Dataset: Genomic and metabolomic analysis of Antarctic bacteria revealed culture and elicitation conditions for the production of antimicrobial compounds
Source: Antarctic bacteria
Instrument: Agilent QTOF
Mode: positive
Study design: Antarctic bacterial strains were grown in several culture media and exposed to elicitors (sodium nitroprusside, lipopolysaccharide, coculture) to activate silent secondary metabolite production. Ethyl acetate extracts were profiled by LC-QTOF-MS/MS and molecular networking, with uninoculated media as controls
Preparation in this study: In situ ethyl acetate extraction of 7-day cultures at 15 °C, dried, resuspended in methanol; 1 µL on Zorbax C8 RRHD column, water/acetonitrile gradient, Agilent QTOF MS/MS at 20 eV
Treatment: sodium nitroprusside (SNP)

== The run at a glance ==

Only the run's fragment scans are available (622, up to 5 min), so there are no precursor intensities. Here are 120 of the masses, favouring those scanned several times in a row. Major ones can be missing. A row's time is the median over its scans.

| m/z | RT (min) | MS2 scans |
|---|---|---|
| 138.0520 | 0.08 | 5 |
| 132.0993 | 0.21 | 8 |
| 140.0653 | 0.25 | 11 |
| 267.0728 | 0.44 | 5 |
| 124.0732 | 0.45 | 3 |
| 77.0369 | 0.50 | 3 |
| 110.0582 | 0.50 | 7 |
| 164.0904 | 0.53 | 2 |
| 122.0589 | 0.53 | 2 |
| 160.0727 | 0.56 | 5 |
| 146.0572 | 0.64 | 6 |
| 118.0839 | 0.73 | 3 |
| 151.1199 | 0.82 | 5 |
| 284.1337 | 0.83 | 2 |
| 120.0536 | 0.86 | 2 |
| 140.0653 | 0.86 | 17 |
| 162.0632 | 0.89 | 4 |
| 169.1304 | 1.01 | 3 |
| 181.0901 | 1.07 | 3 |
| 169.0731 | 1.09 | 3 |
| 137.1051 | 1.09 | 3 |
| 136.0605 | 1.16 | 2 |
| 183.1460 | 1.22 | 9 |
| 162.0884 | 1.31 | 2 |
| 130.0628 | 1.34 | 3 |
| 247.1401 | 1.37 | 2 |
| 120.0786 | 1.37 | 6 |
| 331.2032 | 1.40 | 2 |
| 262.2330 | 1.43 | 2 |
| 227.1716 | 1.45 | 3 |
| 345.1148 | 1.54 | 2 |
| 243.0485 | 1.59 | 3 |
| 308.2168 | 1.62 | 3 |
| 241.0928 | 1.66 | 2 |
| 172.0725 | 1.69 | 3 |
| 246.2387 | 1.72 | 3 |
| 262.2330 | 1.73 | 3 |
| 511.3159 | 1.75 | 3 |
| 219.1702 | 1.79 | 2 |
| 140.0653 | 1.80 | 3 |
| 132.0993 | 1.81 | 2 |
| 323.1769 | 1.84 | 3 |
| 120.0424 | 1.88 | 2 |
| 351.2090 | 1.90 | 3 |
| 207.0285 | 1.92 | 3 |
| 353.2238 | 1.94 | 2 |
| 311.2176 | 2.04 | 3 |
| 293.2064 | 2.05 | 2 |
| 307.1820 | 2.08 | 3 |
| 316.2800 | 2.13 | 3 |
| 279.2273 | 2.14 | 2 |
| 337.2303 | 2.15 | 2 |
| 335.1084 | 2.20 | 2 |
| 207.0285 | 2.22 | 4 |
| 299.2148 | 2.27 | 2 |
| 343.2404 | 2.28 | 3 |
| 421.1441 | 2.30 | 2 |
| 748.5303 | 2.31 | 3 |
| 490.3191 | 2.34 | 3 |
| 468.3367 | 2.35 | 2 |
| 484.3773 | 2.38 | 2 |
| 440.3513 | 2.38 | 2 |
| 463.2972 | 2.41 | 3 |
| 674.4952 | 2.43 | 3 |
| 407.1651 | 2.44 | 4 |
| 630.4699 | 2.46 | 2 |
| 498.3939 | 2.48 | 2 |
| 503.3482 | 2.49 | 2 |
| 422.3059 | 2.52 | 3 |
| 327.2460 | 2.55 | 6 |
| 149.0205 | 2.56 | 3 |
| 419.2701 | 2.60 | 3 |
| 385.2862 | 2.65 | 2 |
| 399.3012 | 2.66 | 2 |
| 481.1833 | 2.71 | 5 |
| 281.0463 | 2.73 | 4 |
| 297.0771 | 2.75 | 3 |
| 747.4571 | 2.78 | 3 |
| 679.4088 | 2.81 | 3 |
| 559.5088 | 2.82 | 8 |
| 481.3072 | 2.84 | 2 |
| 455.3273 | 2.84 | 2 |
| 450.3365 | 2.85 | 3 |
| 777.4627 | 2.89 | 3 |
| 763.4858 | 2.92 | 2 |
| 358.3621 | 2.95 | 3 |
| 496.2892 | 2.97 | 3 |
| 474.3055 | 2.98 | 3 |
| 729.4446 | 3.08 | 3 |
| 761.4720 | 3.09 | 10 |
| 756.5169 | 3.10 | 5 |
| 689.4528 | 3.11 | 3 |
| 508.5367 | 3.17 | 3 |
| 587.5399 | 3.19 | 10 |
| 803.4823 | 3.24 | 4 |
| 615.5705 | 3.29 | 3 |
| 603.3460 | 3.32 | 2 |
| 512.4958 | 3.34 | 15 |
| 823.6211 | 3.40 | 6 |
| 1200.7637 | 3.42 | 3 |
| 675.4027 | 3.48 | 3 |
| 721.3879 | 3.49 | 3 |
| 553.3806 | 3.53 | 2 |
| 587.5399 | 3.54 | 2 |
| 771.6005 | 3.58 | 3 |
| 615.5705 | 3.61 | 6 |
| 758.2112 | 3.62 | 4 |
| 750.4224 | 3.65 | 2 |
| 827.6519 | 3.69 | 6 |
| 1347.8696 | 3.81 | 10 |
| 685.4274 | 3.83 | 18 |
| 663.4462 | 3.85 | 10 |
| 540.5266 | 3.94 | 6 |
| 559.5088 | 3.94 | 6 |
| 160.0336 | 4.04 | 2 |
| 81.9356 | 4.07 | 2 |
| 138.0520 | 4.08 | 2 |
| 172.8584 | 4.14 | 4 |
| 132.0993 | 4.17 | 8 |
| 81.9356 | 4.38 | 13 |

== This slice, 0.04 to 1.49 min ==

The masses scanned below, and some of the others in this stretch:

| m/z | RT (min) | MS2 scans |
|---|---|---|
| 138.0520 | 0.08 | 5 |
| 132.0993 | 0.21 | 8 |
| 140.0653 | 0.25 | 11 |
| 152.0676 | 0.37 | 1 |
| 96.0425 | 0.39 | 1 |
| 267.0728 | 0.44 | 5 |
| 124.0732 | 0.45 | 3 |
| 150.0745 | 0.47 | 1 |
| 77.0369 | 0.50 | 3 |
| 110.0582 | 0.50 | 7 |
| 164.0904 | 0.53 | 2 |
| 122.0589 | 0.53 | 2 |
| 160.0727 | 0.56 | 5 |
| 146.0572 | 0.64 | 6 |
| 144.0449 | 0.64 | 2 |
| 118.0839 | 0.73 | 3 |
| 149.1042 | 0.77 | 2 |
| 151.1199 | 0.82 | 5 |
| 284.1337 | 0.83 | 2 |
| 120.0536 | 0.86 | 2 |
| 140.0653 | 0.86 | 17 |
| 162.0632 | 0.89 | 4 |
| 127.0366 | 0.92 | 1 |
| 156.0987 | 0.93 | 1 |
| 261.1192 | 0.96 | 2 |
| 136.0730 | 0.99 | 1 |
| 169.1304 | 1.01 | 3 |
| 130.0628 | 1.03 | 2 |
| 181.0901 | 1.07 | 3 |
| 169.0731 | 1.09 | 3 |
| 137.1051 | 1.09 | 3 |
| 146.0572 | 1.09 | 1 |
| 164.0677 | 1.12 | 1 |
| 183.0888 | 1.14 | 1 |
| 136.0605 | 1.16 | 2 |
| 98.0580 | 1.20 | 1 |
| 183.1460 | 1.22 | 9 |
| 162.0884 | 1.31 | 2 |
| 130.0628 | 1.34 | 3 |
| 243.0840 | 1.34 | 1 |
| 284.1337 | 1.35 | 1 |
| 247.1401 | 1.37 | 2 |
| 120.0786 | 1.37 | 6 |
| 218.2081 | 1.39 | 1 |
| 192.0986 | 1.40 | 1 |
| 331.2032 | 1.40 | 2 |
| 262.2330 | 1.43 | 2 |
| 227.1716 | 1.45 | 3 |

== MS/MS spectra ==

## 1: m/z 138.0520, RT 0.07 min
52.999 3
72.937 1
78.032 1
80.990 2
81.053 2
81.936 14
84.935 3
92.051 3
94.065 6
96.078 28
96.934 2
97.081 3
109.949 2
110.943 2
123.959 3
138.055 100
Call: Ion formula probably C7H8NO2+.

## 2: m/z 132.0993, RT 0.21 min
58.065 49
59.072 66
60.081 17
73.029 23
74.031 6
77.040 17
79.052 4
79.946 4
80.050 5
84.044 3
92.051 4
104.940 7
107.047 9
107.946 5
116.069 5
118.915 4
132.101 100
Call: Small ions: 116.069 C5H10NO2+, 60.081 C3H10N+, 58.065 C3H8N+. No formula scored well. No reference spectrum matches.

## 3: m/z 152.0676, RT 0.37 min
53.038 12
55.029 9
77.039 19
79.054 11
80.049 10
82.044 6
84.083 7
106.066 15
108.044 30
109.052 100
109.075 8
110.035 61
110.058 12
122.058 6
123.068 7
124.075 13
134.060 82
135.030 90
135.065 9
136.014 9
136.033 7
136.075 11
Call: Ion formula probably C6H11NNaO2+. This scan alone may not settle the call.

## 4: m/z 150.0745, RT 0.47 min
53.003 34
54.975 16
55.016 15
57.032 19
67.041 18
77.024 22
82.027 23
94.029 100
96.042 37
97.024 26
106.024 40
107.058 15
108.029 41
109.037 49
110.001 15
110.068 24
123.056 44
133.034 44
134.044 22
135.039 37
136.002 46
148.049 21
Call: Losses from the precursor: C3H6 to 108.029, 3 H2O to 96.042. Small ions: 57.032 C3H5O+. No formula scored well. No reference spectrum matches.

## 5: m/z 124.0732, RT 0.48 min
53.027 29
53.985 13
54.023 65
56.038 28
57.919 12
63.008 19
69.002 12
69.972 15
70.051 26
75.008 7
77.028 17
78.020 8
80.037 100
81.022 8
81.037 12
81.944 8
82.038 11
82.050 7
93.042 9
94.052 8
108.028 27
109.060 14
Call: No formula scored well. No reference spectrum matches.

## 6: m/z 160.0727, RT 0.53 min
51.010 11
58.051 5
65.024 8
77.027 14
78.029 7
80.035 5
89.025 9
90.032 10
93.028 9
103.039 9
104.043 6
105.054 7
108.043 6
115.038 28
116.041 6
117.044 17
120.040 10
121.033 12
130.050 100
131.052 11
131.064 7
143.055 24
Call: Ion formula probably C8H11NNaO+. Another ion of the same compound would help confirm this. Much of the strong signal is not assigned to this ion.

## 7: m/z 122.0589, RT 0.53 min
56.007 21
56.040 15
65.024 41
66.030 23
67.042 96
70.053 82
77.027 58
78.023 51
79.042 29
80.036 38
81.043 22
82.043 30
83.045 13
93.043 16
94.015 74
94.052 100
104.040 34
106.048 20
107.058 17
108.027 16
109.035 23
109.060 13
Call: Ion formula probably C7H8NO+. This scan alone may not settle the call.

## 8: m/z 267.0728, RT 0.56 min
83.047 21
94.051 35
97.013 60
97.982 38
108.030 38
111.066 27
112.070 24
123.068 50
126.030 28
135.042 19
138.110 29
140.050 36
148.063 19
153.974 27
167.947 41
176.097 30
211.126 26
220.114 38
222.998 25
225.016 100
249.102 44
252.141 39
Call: No formula scored well. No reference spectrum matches.

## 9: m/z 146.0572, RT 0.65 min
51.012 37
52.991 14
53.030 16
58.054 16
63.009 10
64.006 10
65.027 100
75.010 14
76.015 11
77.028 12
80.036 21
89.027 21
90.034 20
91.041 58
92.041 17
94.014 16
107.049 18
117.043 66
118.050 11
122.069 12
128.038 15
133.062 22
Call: Ion formula probably C7H9NNaO+. This scan alone may not settle the call.

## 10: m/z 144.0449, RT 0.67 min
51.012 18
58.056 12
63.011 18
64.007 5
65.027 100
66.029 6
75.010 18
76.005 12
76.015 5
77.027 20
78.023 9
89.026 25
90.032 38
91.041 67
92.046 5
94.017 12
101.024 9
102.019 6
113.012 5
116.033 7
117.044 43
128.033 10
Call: No formula scored well. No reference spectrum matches.

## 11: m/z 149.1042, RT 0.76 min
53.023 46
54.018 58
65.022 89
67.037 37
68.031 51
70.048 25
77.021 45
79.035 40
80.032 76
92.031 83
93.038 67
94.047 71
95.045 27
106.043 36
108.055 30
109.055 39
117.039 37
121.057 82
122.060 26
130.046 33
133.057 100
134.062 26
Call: No formula scored well. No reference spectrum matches.

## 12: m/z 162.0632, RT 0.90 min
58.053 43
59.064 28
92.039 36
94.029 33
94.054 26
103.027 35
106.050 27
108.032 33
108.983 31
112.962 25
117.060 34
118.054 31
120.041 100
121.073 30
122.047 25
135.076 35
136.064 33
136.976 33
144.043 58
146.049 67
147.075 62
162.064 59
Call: Losses from the precursor: 3 H2O to 108.032. No formula scored well. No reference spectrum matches.

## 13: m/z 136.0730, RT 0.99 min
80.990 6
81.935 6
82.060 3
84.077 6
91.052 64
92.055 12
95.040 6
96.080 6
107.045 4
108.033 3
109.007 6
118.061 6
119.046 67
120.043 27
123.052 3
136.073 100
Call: Ion formula probably C6H11NNaO+. Estimated probability 0.54.
Structure candidates for C6H11NO [M+Na]+, most likely first: N-isopropylacrylamide, C=CC(=O)NC(C)C 0.23; other 0.77
Annotated peaks: 107.045 C5H8NaO+; 119.046 C6H8NaO+; 136.073 precursor

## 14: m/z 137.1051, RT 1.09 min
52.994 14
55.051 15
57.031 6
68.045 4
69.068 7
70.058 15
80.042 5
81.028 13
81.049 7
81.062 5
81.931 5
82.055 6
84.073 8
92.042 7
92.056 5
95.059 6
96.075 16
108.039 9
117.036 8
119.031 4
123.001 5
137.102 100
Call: Losses from the precursor: C3H6 to 95.059. Small ions: 69.068 C5H9+. No formula scored well. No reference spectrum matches.

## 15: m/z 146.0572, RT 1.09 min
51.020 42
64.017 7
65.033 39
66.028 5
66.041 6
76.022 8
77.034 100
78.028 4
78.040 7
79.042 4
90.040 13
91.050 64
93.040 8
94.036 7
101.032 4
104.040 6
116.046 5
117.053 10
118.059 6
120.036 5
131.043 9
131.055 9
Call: Ion formula C7H9NNaO+; adduct and structure open. This scan alone may not settle the call. Much of the strong signal is not assigned to this ion.

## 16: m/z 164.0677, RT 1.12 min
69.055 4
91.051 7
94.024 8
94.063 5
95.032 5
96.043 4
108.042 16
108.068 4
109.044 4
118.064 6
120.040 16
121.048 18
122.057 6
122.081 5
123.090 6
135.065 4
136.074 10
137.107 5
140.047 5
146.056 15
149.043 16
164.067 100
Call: Losses from the precursor: C2H2O to 122.057, CH2O2 to 118.064. No formula scored well. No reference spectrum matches.

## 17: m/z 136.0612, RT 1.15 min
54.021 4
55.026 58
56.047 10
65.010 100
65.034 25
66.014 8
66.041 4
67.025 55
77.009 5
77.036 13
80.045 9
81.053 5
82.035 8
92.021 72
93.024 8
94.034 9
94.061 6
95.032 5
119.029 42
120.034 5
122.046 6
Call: Ion formula C5H6N5+; adduct and structure open. This scan alone may not settle the call. Much of the strong signal is not assigned to this ion.

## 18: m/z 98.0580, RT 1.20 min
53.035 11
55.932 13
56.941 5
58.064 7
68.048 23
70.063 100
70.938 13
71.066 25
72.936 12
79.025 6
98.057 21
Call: Losses from the precursor: CO to 70.063, CH2O to 68.048. Small ions: 58.064 C3H8N+. No formula scored well. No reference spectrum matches.

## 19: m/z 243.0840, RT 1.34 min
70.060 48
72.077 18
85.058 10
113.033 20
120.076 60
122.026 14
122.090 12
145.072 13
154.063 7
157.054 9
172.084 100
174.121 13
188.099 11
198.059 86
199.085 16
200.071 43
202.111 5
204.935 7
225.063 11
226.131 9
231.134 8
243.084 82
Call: Ion formula C12H11N4O2+; adduct and structure open. This scan alone may not settle the call. Much of the strong signal is not assigned to this ion.

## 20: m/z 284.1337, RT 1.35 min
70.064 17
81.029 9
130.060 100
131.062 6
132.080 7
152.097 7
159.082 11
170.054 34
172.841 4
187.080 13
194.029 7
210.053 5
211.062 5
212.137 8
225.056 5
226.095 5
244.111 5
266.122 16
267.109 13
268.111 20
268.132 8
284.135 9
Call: Losses from the precursor: NH3 to 267.109, H2O to 266.122. Small ions: 70.064 C4H8N+. Possible markers: 70.064 (proline immonium). No formula scored well. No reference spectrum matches.

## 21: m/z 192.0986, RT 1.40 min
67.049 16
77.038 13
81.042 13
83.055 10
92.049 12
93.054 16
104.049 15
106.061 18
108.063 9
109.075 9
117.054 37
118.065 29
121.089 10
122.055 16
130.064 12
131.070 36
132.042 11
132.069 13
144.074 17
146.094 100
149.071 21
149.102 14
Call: Losses from the precursor: CH2O2 to 146.094. Small ions: 117.054 C5H9O3+, 93.054 C3H9O3+. No formula scored well. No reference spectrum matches.

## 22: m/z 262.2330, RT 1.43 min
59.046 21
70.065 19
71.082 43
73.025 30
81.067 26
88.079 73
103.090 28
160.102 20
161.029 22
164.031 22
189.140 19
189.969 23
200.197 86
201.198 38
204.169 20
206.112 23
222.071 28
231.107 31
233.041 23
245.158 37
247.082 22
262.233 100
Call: No formula scored well. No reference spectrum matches.

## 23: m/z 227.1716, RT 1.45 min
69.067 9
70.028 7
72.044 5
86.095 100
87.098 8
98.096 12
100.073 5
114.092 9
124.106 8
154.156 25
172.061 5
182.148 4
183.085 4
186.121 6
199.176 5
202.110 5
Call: Small ions: 86.095 C5H12N+. Possible markers: 86.095 (leucine or isoleucine immonium). No formula scored well. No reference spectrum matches.

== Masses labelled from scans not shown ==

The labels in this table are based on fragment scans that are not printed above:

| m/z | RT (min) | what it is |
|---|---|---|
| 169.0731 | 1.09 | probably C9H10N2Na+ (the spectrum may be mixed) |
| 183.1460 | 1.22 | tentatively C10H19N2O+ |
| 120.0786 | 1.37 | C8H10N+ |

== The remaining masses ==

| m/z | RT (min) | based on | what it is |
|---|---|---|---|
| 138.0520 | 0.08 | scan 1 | tentatively C7H8NO2+ |
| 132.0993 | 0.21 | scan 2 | unlabelled |
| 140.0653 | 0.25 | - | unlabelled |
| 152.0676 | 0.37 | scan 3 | tentatively C6H11NNaO2+ |
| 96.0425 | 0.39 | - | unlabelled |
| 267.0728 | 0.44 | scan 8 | unlabelled |
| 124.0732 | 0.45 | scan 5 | unlabelled |
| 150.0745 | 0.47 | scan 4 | unlabelled |
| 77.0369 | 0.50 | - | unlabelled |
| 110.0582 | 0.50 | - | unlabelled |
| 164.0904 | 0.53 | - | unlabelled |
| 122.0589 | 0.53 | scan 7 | tentatively C7H8NO+ |
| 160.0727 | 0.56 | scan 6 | tentatively C8H11NNaO+ (the spectrum may be mixed) |
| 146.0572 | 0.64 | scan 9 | tentatively C7H9NNaO+ |
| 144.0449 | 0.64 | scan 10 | unlabelled |
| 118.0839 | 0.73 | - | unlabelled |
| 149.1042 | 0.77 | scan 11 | unlabelled |
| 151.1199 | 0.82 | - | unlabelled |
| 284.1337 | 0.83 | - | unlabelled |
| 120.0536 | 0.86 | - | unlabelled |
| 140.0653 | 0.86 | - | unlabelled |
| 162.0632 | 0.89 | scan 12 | unlabelled |
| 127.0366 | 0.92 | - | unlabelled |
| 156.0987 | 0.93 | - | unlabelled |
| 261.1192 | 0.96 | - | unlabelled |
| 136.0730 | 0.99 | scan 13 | tentatively C6H11NNaO+ |
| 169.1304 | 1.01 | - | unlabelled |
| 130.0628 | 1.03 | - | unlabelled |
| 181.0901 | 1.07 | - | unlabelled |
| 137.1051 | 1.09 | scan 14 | unlabelled |
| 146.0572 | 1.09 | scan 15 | probably C7H9NNaO+ (the spectrum may be mixed) |
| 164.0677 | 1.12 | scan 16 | unlabelled |
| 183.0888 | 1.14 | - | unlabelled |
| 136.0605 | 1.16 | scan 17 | probably C5H6N5+ (the spectrum may be mixed) |
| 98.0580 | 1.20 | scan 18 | unlabelled |
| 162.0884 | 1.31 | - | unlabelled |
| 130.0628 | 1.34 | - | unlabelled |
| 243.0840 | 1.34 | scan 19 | probably C12H11N4O2+ (the spectrum may be mixed) |
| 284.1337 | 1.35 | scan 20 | unlabelled |
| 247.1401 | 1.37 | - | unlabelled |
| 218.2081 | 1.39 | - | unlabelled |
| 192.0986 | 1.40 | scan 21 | unlabelled |
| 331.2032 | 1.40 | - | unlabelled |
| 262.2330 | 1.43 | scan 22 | unlabelled |
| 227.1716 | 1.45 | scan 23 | unlabelled |